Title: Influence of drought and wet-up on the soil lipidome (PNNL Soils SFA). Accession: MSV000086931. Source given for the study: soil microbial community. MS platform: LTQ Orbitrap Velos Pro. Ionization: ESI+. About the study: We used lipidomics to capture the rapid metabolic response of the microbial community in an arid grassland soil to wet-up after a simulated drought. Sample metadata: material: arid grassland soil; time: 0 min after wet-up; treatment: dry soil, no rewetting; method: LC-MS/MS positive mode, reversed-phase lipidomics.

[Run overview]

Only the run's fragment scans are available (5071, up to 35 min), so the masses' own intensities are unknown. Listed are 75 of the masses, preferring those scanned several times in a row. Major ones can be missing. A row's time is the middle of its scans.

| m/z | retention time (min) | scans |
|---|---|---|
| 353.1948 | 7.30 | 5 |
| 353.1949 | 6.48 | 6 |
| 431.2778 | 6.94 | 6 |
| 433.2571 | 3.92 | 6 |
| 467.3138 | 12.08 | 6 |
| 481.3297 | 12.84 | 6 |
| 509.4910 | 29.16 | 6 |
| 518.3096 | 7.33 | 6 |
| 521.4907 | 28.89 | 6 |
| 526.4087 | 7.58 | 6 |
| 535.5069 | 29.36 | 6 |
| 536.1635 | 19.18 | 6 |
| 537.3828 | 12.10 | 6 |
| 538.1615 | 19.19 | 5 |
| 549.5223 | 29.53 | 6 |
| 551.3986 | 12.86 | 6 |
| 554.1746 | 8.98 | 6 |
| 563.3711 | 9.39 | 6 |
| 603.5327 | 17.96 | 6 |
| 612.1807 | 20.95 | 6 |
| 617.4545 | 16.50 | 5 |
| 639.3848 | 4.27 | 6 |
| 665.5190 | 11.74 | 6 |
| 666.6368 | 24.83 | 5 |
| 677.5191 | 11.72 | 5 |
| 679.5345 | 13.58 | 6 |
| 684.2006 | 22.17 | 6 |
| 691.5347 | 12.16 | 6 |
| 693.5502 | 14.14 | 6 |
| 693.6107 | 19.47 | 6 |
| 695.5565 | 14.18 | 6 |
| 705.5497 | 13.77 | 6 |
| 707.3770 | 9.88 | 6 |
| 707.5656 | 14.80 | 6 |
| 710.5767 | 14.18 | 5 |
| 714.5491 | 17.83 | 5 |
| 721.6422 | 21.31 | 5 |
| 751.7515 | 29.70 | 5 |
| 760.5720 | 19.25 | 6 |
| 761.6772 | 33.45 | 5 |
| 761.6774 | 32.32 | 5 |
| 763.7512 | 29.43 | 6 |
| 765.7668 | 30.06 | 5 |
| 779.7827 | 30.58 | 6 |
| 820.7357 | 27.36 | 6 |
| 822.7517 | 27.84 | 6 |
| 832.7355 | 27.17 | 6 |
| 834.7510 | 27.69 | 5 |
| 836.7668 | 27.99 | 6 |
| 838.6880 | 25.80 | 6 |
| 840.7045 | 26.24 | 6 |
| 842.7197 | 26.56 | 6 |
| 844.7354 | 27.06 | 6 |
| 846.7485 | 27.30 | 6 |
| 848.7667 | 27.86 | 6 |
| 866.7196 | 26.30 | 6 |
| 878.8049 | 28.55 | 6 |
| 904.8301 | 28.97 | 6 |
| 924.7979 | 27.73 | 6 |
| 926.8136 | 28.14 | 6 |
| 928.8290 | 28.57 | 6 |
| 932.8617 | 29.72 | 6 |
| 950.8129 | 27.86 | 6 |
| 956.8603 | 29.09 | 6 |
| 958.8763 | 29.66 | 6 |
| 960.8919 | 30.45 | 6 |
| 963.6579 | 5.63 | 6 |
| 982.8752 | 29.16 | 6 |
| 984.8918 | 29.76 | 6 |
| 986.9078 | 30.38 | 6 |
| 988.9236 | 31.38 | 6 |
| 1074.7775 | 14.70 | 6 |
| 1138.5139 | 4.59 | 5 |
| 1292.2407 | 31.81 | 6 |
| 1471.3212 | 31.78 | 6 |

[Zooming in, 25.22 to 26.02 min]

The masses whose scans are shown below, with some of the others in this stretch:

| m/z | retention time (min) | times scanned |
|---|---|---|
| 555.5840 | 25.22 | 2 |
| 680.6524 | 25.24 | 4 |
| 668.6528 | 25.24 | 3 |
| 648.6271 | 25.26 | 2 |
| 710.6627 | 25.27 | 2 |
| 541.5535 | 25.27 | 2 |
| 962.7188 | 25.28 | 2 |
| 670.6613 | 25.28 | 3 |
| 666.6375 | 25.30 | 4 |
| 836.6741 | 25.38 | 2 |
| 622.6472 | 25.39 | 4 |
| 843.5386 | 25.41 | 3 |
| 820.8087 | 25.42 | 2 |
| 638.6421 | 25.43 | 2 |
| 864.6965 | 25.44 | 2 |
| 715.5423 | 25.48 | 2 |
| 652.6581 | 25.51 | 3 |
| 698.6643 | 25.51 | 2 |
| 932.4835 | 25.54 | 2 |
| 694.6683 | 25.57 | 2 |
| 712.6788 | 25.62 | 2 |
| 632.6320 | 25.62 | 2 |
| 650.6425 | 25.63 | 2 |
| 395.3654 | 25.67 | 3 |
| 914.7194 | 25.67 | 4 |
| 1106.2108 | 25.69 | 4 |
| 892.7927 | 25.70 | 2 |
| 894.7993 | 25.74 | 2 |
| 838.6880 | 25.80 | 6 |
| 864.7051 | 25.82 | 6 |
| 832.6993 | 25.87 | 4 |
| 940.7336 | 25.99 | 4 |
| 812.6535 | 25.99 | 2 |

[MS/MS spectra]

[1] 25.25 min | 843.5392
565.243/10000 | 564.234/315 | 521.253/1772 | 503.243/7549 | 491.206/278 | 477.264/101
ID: Best ion formula, uncertain: C53H71N4O5+.
Peaks: 503.243: C32H31N4O2+ | 521.253: C32H33N4O3+ | 565.243: C33H33N4O5+

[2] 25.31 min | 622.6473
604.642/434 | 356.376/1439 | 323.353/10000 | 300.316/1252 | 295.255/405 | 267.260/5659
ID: Best ion formula, uncertain: C41H84NO2+. A better scan would help confirm this.

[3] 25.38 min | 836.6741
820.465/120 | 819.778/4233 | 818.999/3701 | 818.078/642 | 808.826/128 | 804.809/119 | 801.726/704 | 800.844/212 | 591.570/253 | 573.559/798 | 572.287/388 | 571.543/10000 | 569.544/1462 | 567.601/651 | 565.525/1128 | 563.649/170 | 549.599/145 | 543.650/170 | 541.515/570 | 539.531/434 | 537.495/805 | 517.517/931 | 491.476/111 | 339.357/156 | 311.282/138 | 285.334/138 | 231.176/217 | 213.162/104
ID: Best ion formula, uncertain: C53H90NO6+.

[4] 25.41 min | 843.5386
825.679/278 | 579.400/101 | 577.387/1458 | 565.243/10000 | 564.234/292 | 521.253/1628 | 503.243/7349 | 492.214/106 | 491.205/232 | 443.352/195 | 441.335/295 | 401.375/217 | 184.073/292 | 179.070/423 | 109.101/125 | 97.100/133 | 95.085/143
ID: Best ion formula, uncertain: C53H71N4O5+.
Peaks: 179.070: C10H11O3+ | 503.243: C32H31N4O2+ | 521.253: C32H33N4O3+ | 565.243: C33H33N4O5+

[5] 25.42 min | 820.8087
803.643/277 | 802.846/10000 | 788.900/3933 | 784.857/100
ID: Ion formula C53H106NO4+; adduct and structure open. A better scan would help confirm this. Some main peaks are unassigned, so the spectrum may be mixed.

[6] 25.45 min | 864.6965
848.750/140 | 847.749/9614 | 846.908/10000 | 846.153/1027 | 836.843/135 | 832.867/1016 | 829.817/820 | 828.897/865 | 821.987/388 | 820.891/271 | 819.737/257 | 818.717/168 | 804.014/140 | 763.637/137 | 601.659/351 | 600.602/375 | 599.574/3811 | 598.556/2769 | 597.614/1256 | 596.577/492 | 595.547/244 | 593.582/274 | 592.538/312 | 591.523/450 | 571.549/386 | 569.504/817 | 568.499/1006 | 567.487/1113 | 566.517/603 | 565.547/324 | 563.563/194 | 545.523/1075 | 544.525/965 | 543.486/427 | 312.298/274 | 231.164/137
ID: Best ion formula, uncertain: C55H92NO6+. The selected precursor is its M+2 isotope peak.

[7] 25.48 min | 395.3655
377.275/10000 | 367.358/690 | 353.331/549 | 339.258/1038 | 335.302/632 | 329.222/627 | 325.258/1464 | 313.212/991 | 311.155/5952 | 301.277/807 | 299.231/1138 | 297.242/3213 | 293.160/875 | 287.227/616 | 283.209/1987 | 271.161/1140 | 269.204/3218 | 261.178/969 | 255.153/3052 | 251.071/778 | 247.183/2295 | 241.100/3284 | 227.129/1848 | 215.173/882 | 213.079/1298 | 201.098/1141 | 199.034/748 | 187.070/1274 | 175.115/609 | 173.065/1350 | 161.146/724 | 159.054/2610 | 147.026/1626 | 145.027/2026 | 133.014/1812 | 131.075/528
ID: Best ion formula, uncertain: C29H47+. A better scan would help confirm this. Some main peaks are unassigned, so the spectrum may be mixed.

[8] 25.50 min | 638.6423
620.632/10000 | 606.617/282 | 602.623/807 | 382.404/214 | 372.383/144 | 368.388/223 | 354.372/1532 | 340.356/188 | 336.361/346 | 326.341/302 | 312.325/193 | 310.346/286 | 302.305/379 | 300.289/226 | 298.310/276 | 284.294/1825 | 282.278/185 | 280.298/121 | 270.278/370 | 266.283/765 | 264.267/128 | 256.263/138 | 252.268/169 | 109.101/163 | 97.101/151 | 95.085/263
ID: Likely the lipid Cer 41:0;O2 (C41H83NO3, [M+H]+).
Peaks: 266.283: C18H36N+ | 284.294: C18H38NO+ | 354.372: C23H48NO+ | 602.623: C41H80NO+ (loss of 2 H2O) | 620.632: C41H82NO2+ (loss of H2O)

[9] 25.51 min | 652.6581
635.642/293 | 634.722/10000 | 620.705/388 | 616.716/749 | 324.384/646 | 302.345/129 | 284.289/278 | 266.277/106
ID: Best ion formula, uncertain: C42H86NO3+. A better scan would help confirm this. Some main peaks are unassigned, so the spectrum may be mixed.

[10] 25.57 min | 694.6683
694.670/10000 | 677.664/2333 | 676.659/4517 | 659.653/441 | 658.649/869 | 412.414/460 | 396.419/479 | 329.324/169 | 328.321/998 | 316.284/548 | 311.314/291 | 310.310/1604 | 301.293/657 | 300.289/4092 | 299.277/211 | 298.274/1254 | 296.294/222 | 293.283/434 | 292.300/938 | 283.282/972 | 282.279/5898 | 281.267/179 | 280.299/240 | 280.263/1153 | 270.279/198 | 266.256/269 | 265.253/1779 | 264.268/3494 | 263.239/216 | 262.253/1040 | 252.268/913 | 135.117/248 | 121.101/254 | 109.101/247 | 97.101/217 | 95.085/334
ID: Ion formula C44H88NO4+; adduct and structure open.
Peaks: 95.085: C7H11+ | 109.101: C8H13+ | 121.101: C9H13+ | 135.117: C10H15+ | 252.268: C17H34N+ | 262.253: C18H32N+ | 264.268: C18H34N+ | 265.253: C18H33O+ | 280.263: C18H34NO+ | 280.299: C19H38N+ | 282.279: C18H36NO+ | 292.300: C20H38N+ | 293.283: C20H37O+ | 298.274: C18H36NO2+ | 300.289: C18H38NO2+ | 310.310: C20H40NO+ | 316.284: C18H38NO3+ | 328.321: C20H42NO2+ | 396.419: C26H54NO+ | 412.414: C26H54NO2+ | 658.649: C44H84NO2+ (loss of 2 H2O) | 676.659: C44H86NO3+ (loss of H2O) | 694.670: C44H88NO4+ precursor

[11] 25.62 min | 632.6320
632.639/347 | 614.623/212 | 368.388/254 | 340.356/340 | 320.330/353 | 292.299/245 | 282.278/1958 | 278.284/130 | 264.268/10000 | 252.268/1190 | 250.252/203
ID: Lipid: Cer 18:1;O2/24:0 (C42H83NO3, [M+H-H2O]+).
Peaks: 252.268: C17H34N+ | 264.268: C18H34N+ | 282.278: C18H36NO+ | 632.639: C42H82NO2+ precursor

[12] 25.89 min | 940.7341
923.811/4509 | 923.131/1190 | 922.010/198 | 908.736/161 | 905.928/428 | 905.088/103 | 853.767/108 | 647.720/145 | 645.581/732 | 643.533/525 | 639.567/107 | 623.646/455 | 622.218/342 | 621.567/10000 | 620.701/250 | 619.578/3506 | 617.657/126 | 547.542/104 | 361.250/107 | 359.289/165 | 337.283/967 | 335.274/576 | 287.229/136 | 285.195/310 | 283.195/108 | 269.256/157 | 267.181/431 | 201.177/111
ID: Best ion formula, uncertain: C61H98NO6+. A better scan would help confirm this.
Peaks: 619.578: C44H75O+ | 623.646: C45H83+ | 645.581: C42H77O4+

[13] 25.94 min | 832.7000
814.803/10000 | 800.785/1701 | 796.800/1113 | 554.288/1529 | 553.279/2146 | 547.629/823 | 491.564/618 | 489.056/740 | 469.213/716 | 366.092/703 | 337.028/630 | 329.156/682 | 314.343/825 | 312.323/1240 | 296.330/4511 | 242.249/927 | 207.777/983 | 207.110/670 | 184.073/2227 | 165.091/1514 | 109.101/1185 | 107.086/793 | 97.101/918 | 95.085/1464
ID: Best ion formula, uncertain: C51H94NO7+. Another ion of the same compound would help confirm this.

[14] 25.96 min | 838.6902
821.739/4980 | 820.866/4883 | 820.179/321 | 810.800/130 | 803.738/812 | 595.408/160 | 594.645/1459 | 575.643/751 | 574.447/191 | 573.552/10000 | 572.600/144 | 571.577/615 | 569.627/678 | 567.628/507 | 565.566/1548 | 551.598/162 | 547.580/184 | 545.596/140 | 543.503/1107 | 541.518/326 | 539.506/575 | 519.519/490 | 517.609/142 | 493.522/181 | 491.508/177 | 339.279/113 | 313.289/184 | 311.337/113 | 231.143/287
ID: Best ion formula, uncertain: C53H92NO6+. A better scan would help confirm this.

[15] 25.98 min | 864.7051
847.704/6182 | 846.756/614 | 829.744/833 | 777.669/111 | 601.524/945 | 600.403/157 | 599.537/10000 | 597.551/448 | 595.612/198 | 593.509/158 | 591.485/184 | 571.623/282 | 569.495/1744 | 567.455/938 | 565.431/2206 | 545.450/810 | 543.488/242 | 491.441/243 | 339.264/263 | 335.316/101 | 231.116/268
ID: Best ion formula, uncertain: C55H94NO6+.
Peaks: 565.431: C33H59NO6+• | 569.495: C41H63N+• | 599.537: C40H71O3+ | 847.704: C55H93NO5+•

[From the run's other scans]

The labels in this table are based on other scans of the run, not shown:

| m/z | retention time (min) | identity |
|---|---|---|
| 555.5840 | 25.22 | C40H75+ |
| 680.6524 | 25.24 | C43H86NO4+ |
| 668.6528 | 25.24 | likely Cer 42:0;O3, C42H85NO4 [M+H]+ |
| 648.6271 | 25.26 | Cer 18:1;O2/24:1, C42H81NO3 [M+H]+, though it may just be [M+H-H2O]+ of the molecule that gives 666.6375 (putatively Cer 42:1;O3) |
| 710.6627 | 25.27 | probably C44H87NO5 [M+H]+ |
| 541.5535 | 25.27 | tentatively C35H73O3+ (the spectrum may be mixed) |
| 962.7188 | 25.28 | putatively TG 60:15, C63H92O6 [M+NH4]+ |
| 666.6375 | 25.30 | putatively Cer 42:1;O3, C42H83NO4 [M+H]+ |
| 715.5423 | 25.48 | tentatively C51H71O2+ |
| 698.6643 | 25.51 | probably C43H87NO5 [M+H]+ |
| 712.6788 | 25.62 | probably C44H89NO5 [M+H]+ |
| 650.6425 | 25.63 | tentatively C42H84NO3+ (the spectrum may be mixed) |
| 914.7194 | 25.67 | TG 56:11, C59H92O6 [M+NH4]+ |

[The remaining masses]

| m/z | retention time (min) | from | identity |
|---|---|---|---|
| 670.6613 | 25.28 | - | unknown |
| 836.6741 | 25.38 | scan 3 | tentatively C53H90NO6+ |
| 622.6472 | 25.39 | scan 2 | tentatively C41H84NO2+ |
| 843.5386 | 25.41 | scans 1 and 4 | tentatively C53H71N4O5+ |
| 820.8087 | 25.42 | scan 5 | probably C53H106NO4+ (the spectrum may be mixed) |
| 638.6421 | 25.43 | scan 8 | likely Cer 41:0;O2, C41H83NO3 [M+H]+ |
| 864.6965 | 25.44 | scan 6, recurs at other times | perhaps an isotope peak of C55H92NO6+ (perhaps background, or a peak's tail) |
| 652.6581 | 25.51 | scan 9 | tentatively C42H86NO3+ (the spectrum may be mixed) |
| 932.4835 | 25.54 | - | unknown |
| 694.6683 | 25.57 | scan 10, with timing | probably [M+H-H2O]+ of the molecule that gives 712.6788 (C44H89NO5) |
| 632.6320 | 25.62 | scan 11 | Cer 18:1;O2/24:0, C42H83NO3 [M+H-H2O]+ |
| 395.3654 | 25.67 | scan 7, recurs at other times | tentatively C29H47+ (the spectrum may be mixed) (perhaps background, or a peak's tail) |
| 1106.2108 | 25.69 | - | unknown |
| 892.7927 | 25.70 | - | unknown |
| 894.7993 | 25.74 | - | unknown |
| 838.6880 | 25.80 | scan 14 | tentatively C53H92NO6+ |
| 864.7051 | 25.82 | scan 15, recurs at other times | tentatively C55H94NO6+ (perhaps background, or a peak's tail) |
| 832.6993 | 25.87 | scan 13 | tentatively C51H94NO7+ |
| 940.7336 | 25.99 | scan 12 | tentatively C61H98NO6+ |
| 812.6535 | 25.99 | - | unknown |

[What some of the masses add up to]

- At 25.62 min, 2 masses probably come from one molecule, C44H89NO5: 712.6788 [M+H]+ and 694.6683 [M+H-H2O]+.